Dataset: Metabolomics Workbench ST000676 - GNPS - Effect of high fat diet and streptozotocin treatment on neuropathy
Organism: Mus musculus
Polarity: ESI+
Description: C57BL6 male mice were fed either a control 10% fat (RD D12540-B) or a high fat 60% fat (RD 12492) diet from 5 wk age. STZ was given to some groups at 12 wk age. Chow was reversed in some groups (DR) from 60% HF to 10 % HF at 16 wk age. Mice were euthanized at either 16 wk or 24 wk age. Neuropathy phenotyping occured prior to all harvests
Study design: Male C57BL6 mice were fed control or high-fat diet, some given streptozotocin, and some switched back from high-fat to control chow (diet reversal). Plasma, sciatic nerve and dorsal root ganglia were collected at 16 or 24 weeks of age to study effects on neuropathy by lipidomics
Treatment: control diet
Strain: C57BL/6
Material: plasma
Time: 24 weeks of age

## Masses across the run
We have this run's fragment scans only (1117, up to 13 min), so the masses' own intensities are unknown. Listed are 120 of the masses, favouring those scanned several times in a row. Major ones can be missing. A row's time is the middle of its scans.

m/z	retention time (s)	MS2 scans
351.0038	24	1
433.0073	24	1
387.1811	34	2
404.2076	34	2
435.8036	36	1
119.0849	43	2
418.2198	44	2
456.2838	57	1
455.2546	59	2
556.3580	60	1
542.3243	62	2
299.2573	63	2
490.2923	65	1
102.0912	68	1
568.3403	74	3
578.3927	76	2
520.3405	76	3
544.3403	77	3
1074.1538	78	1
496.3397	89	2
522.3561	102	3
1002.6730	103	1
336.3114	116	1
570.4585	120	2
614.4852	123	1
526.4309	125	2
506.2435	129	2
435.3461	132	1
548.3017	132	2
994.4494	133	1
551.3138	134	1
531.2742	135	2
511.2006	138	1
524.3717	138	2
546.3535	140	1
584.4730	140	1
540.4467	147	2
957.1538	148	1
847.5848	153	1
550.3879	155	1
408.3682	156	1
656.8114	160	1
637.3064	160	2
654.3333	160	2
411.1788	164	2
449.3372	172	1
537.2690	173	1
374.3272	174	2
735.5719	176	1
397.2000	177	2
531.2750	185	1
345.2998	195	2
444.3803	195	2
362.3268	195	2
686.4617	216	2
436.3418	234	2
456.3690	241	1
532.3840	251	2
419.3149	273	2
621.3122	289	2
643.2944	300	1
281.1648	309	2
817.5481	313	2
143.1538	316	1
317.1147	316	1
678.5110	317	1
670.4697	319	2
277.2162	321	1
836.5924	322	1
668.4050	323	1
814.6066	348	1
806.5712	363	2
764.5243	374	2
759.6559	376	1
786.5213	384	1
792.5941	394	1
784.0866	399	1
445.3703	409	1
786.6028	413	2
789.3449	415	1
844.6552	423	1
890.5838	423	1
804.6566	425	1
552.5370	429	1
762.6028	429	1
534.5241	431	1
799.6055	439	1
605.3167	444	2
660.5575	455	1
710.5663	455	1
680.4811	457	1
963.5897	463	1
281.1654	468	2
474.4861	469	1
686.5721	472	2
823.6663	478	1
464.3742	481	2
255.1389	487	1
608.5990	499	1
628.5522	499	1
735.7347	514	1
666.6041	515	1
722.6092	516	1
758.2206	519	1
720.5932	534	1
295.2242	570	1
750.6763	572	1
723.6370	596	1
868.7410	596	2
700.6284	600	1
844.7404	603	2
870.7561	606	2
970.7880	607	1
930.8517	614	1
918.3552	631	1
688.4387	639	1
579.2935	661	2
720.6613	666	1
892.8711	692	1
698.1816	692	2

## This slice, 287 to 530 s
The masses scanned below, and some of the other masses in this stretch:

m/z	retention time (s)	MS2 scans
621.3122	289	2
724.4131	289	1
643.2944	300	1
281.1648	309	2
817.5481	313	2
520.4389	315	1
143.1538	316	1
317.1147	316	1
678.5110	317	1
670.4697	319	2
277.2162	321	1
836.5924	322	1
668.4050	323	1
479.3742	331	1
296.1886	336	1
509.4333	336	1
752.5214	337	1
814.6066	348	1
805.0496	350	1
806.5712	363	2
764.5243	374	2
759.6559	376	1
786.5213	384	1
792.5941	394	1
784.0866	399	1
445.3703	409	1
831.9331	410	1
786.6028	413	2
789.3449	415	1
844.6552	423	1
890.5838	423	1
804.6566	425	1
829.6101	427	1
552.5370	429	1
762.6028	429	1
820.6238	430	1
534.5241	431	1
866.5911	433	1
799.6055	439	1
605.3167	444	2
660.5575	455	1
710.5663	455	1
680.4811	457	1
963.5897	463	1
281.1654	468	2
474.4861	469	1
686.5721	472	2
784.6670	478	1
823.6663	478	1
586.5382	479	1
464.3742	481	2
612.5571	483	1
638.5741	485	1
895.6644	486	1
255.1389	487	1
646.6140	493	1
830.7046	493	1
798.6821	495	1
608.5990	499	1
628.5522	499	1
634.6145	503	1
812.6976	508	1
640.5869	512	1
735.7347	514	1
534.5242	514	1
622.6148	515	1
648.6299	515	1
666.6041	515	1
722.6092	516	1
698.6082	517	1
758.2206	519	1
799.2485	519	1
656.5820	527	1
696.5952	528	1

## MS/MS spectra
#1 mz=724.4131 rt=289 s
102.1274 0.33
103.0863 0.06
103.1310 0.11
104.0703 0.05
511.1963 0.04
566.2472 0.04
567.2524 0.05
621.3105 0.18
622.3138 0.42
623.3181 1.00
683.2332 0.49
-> Low-mass fragments fit 103.0863 C4H11N2O+, 102.1274 C6H16N+.

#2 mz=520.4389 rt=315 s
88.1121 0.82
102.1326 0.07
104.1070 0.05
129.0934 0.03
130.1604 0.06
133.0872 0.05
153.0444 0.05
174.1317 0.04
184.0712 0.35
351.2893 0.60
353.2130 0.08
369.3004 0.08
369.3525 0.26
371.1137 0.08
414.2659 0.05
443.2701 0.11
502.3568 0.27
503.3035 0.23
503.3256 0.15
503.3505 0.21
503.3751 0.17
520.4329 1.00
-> Low-mass fragments fit 104.1070 C5H14NO+, 88.1121 C5H14N+.

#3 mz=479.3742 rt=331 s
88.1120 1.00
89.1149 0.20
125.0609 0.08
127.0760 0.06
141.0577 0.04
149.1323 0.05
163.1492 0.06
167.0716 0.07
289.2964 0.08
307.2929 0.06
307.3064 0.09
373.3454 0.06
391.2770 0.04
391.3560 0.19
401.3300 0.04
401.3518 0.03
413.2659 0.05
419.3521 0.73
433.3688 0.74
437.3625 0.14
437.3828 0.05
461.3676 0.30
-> Precursor loses C2H2O to 437.3625, CH2O2 to 433.3688, C2H4O2 to 419.3521. Low-mass fragments fit 149.1323 C11H17+, 127.0760 C7H11O2+, 88.1120 C5H14N+.

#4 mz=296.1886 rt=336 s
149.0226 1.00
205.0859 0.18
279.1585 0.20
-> Tentatively Dibutyl phthalate, CCCCOC(=O)c1ccccc1C(=O)OCCCC or a related isomer (C16H22O4, [M+NH4]+). A better scan would help confirm this.
Peak assignments: 149.0226 C8H5O3+; 279.1585 C16H23O4+ loss of NH3

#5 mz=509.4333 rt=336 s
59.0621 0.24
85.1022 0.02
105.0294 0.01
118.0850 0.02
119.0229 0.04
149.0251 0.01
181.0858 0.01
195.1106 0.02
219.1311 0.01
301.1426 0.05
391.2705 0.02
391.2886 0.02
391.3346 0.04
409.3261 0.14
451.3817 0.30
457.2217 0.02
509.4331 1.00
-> Low-mass fragments fit 118.0850 C5H12NO2+, 85.1022 C6H13+.

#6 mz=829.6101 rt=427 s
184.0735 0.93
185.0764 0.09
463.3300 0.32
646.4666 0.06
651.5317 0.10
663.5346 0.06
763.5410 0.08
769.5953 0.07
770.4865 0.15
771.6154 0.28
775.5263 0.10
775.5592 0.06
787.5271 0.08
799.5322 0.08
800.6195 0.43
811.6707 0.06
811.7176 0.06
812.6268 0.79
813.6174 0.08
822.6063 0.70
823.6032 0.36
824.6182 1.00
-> Ion formula probably C45H86N2O9P+.

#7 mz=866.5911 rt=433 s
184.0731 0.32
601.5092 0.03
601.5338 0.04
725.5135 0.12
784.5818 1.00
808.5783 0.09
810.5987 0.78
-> Probably PS 40:2, C46H86NO10P, as [M+Na]+. Another ion of the same compound would help confirm this.

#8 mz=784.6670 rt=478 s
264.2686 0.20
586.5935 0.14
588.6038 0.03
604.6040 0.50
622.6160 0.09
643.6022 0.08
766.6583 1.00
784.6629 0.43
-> Likely formula C46H89NO8 ([M+H]+, ion C46H90NO8+). Class: Sphingolipids.
Peak assignments: 264.2686 C18H34N+; 586.5935 C40H76NO+; 604.6040 C40H78NO2+; 622.6160 C40H80NO3+; 643.6022 C43H79O3+; 766.6583 C46H88NO7+ loss of H2O; 784.6629 C46H90NO8+ (precursor)

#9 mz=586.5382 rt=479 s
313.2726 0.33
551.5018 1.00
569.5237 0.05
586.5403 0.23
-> DG 16:0_16:0, C35H68O5, [M+NH4]+; diacylglycerol by its class-specific fragments. Branching and the place of the chain on the backbone are not determined.
Peak assignments: 313.2726 C19H37O3+; 551.5018 C35H67O4+ loss of H2O + NH3; 586.5403 C35H72NO5+ (precursor)

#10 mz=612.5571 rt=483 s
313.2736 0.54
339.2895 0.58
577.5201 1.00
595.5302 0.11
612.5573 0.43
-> DG 16:0_18:1, C37H70O5, [M+NH4]+; diacylglycerol by its class-specific fragments. Chain lengths come from the fragments; sn-positions and double-bond positions are open.
Peak assignments: 313.2736 C19H37O3+; 339.2895 C21H39O3+; 577.5201 C37H69O4+ loss of H2O + NH3; 595.5302 C37H71O5+ loss of NH3; 612.5573 C37H74NO5+ (precursor)

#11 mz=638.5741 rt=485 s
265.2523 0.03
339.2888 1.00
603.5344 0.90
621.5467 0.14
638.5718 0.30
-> diacylglycerol; DG 18:1_18:1; C39H72O5; [M+NH4]+. Chain lengths come from the fragments; sn-positions and double-bond positions are open.
Peak assignments: 339.2888 C21H39O3+; 603.5344 C39H71O4+ loss of H2O + NH3; 621.5467 C39H73O5+ loss of NH3; 638.5718 C39H76NO5+ (precursor)

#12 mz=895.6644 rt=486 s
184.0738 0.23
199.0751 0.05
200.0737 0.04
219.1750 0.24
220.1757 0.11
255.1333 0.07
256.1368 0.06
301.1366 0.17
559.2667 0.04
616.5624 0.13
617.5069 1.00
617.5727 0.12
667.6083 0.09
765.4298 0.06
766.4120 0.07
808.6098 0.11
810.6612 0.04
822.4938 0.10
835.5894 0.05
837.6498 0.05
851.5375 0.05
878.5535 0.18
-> Ion formula probably C50H97KO8P+. Another ion of the same compound would help confirm this.

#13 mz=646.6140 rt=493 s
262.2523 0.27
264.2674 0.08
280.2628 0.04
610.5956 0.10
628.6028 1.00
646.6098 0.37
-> Likely formula C42H79NO3 ([M+H]+, ion C42H80NO3+). Class: Sphingolipids.
Peak assignments: 262.2523 C18H32N+; 264.2674 C18H34N+; 628.6028 C42H78NO2+ loss of H2O; 646.6098 C42H80NO3+ (precursor)

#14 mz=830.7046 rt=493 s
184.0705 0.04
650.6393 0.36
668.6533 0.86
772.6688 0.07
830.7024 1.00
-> Likely formula C48H95NO9 ([M+H]+, ion C48H96NO9+). Class: Sphingolipids.
Peak assignments: 650.6393 C42H84NO3+; 668.6533 C42H86NO4+; 772.6688 C45H90NO8+ loss of C3H6O; 830.7024 C48H96NO9+ (precursor)

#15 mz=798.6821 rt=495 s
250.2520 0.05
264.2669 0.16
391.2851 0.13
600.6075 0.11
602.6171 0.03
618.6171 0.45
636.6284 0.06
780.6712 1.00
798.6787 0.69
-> Likely formula C47H91NO8 ([M+H]+, ion C47H92NO8+). Class: Sphingolipids.
Peak assignments: 250.2520 C17H32N+; 264.2669 C18H34N+; 391.2851 C24H39O4+; 600.6075 C41H78NO+; 618.6171 C41H80NO2+; 636.6284 C41H82NO3+; 780.6712 C47H90NO7+ loss of H2O; 798.6787 C47H92NO8+ (precursor)

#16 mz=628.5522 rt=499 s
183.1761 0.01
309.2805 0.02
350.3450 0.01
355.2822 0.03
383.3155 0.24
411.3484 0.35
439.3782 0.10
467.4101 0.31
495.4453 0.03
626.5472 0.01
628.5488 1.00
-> Lipid: TG 34:0 (C37H70O6, [M+NH4]+).
Peak assignments: 355.2822 C21H39O4+; 383.3155 C23H43O4+; 411.3484 C25H47O4+; 439.3782 C27H51O4+; 467.4101 C29H55O4+; 628.5488 C37H74NO6+ (precursor)

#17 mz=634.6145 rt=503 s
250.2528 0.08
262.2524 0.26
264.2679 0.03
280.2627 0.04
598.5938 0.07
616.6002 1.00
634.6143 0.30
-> Likely formula C41H79NO3 ([M+H]+, ion C41H80NO3+).
Peak assignments: 250.2528 C17H32N+; 262.2524 C18H32N+; 280.2627 C18H34NO+; 598.5938 C41H76NO+ loss of 2 H2O; 616.6002 C41H78NO2+ loss of H2O; 634.6143 C41H80NO3+ (precursor)

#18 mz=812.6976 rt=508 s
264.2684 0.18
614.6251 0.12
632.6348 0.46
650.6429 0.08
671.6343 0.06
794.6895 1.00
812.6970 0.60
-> Likely formula C48H93NO8 ([M+H]+, ion C48H94NO8+). Class: Sphingolipids.
Peak assignments: 264.2684 C18H34N+; 614.6251 C42H80NO+; 632.6348 C42H82NO2+; 650.6429 C42H84NO3+; 671.6343 C45H83O3+; 794.6895 C48H92NO7+ loss of H2O; 812.6970 C48H94NO8+ (precursor)

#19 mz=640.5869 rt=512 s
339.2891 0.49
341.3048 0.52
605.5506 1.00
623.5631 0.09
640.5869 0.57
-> DG 18:0_18:1, C39H74O5, [M+NH4]+; diacylglycerol by its class-specific fragments. Chain lengths come from the fragments; sn-positions and double-bond positions are open.
Peak assignments: 339.2891 C21H39O3+; 341.3048 C21H41O3+; 605.5506 C39H73O4+ loss of H2O + NH3; 623.5631 C39H75O5+ loss of NH3; 640.5869 C39H78NO5+ (precursor)

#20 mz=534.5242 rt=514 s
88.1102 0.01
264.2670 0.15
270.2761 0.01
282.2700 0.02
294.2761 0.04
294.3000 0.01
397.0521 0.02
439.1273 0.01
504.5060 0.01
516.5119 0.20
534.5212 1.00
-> Lipid: Cer 18:1;O2/17:0 (C35H69NO3, [M+H-H2O]+).
Peak assignments: 264.2670 C18H34N+; 516.5119 C35H66NO+ loss of H2O; 534.5212 C35H68NO2+ (precursor)

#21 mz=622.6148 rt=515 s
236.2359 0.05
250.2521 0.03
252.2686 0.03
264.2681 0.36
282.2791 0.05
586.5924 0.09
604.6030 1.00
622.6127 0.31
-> Fragments are those of a ceramide. Mass fits Cer 18:1;O2/22:0, C40H79NO3, as [M+H]+.
Peak assignments: 236.2359 C16H30N+; 264.2681 C18H34N+; 282.2791 C18H36NO+; 586.5924 C40H76NO+ loss of 2 H2O; 604.6030 C40H78NO2+ loss of H2O; 622.6127 C40H80NO3+ (precursor)

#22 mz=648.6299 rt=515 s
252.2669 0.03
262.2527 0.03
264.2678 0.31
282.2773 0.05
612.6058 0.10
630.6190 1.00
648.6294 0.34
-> [M+H]+ of Cer 18:1;O2/24:1, C42H81NO3 (rule-based lipid annotation).
Peak assignments: 264.2678 C18H34N+; 282.2773 C18H36NO+; 612.6058 C42H78NO+ loss of 2 H2O; 630.6190 C42H80NO2+ loss of H2O; 648.6294 C42H82NO3+ (precursor)

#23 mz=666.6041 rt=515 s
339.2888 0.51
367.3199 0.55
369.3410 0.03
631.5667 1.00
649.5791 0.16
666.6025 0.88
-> DG 18:1_20:1, C41H76O5, [M+NH4]+; diacylglycerol by its class-specific fragments.
Peak assignments: 339.2888 C21H39O3+; 367.3199 C23H43O3+; 631.5667 C41H75O4+ loss of H2O + NH3; 649.5791 C41H77O5+ loss of NH3; 666.6025 C41H80NO5+ (precursor)

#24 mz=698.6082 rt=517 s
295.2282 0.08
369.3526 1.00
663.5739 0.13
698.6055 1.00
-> Likely formula C45H76O4 ([M+NH4]+, ion C45H80NO4+). Class: Steroids and steroid derivatives.
Peak assignments: 369.3526 C27H45+; 663.5739 C45H75O3+ loss of H2O + NH3; 698.6055 C45H80NO4+ (precursor)

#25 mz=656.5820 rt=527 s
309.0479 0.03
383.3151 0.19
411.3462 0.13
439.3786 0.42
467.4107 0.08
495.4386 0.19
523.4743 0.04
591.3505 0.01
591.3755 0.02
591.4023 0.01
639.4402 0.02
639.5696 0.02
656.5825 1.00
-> Level 3: TG 36:0 | C39H74O6 | [M+NH4]+.
Peak assignments: 383.3151 C23H43O4+; 411.3462 C25H47O4+; 439.3786 C27H51O4+; 467.4107 C29H55O4+; 495.4386 C31H59O4+; 656.5825 C39H78NO6+ (precursor)

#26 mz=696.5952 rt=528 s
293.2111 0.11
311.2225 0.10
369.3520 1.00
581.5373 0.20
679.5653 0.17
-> Composition C45H78NO4+; not identified further. Class: Steroids and steroid derivatives.
Peak assignments: 293.2111 C18H29O3+; 311.2225 C18H31O4+; 369.3520 C27H45+; 679.5653 C45H75O4+ loss of NH3

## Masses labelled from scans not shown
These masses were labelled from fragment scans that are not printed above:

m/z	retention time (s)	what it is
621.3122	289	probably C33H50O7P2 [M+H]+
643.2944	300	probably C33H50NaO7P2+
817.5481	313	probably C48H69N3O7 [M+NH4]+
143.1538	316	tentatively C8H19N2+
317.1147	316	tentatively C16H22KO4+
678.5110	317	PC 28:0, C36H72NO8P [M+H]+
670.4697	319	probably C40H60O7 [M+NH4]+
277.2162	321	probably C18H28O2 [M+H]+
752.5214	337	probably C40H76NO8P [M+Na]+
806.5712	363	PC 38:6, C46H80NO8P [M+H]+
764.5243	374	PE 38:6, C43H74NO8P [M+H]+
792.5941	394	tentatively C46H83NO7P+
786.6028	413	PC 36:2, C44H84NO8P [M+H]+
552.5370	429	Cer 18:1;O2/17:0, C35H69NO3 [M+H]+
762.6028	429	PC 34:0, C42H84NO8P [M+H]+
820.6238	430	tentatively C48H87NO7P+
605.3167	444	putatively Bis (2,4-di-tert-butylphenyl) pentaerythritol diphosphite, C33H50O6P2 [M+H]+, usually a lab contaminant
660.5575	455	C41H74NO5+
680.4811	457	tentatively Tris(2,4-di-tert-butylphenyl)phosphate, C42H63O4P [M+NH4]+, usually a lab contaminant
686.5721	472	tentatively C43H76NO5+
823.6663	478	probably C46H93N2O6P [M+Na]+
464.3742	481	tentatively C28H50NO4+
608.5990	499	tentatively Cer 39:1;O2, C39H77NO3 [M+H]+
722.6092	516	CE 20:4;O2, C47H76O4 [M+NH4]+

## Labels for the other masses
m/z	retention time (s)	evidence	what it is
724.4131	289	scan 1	no label
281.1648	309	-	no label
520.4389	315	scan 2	no label
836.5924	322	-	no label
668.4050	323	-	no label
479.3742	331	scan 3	no label
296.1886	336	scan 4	tentatively Dibutyl phthalate or an isomer, C16H22O4 [M+NH4]+, usually a lab contaminant
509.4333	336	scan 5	no label
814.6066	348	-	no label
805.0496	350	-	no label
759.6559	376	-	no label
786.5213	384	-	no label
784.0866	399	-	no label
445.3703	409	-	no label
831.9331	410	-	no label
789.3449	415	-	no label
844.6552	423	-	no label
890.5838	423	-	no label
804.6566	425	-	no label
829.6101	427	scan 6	tentatively C45H86N2O9P+
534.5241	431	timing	probably [M+H-H2O]+ of the molecule that gives 552.5370 (Cer 18:1;O2/17:0)
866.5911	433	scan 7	likely PS 40:2, C46H86NO10P [M+Na]+
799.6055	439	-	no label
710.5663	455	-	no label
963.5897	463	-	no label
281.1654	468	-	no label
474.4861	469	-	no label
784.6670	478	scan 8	probably C46H89NO8 [M+H]+
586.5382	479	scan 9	DG 16:0_16:0, C35H68O5 [M+NH4]+
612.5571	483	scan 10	DG 16:0_18:1, C37H70O5 [M+NH4]+
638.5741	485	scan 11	DG 18:1_18:1, C39H72O5 [M+NH4]+
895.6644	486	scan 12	tentatively C50H97KO8P+
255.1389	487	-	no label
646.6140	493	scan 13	probably C42H79NO3 [M+H]+
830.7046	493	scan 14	probably C48H95NO9 [M+H]+
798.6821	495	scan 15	probably C47H91NO8 [M+H]+
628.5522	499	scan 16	TG 34:0, C37H70O6 [M+NH4]+
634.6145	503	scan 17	probably C41H79NO3 [M+H]+
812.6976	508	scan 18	probably C48H93NO8 [M+H]+
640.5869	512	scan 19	DG 18:0_18:1, C39H74O5 [M+NH4]+
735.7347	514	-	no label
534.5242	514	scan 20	Cer 18:1;O2/17:0, C35H69NO3 [M+H-H2O]+
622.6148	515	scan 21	Cer 18:1;O2/22:0, C40H79NO3 [M+H]+
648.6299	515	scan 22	Cer 18:1;O2/24:1, C42H81NO3 [M+H]+
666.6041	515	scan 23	DG 18:1_20:1, C41H76O5 [M+NH4]+
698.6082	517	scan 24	probably C45H76O4 [M+NH4]+
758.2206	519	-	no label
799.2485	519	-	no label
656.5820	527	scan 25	TG 36:0, C39H74O6 [M+NH4]+
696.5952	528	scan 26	C45H78NO4+

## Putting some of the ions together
- At 429 s, 2 masses probably come from one molecule, Cer 18:1;O2/17:0 (C35H69NO3): 552.5370 [M+H]+ and 534.5241 [M+H-H2O]+.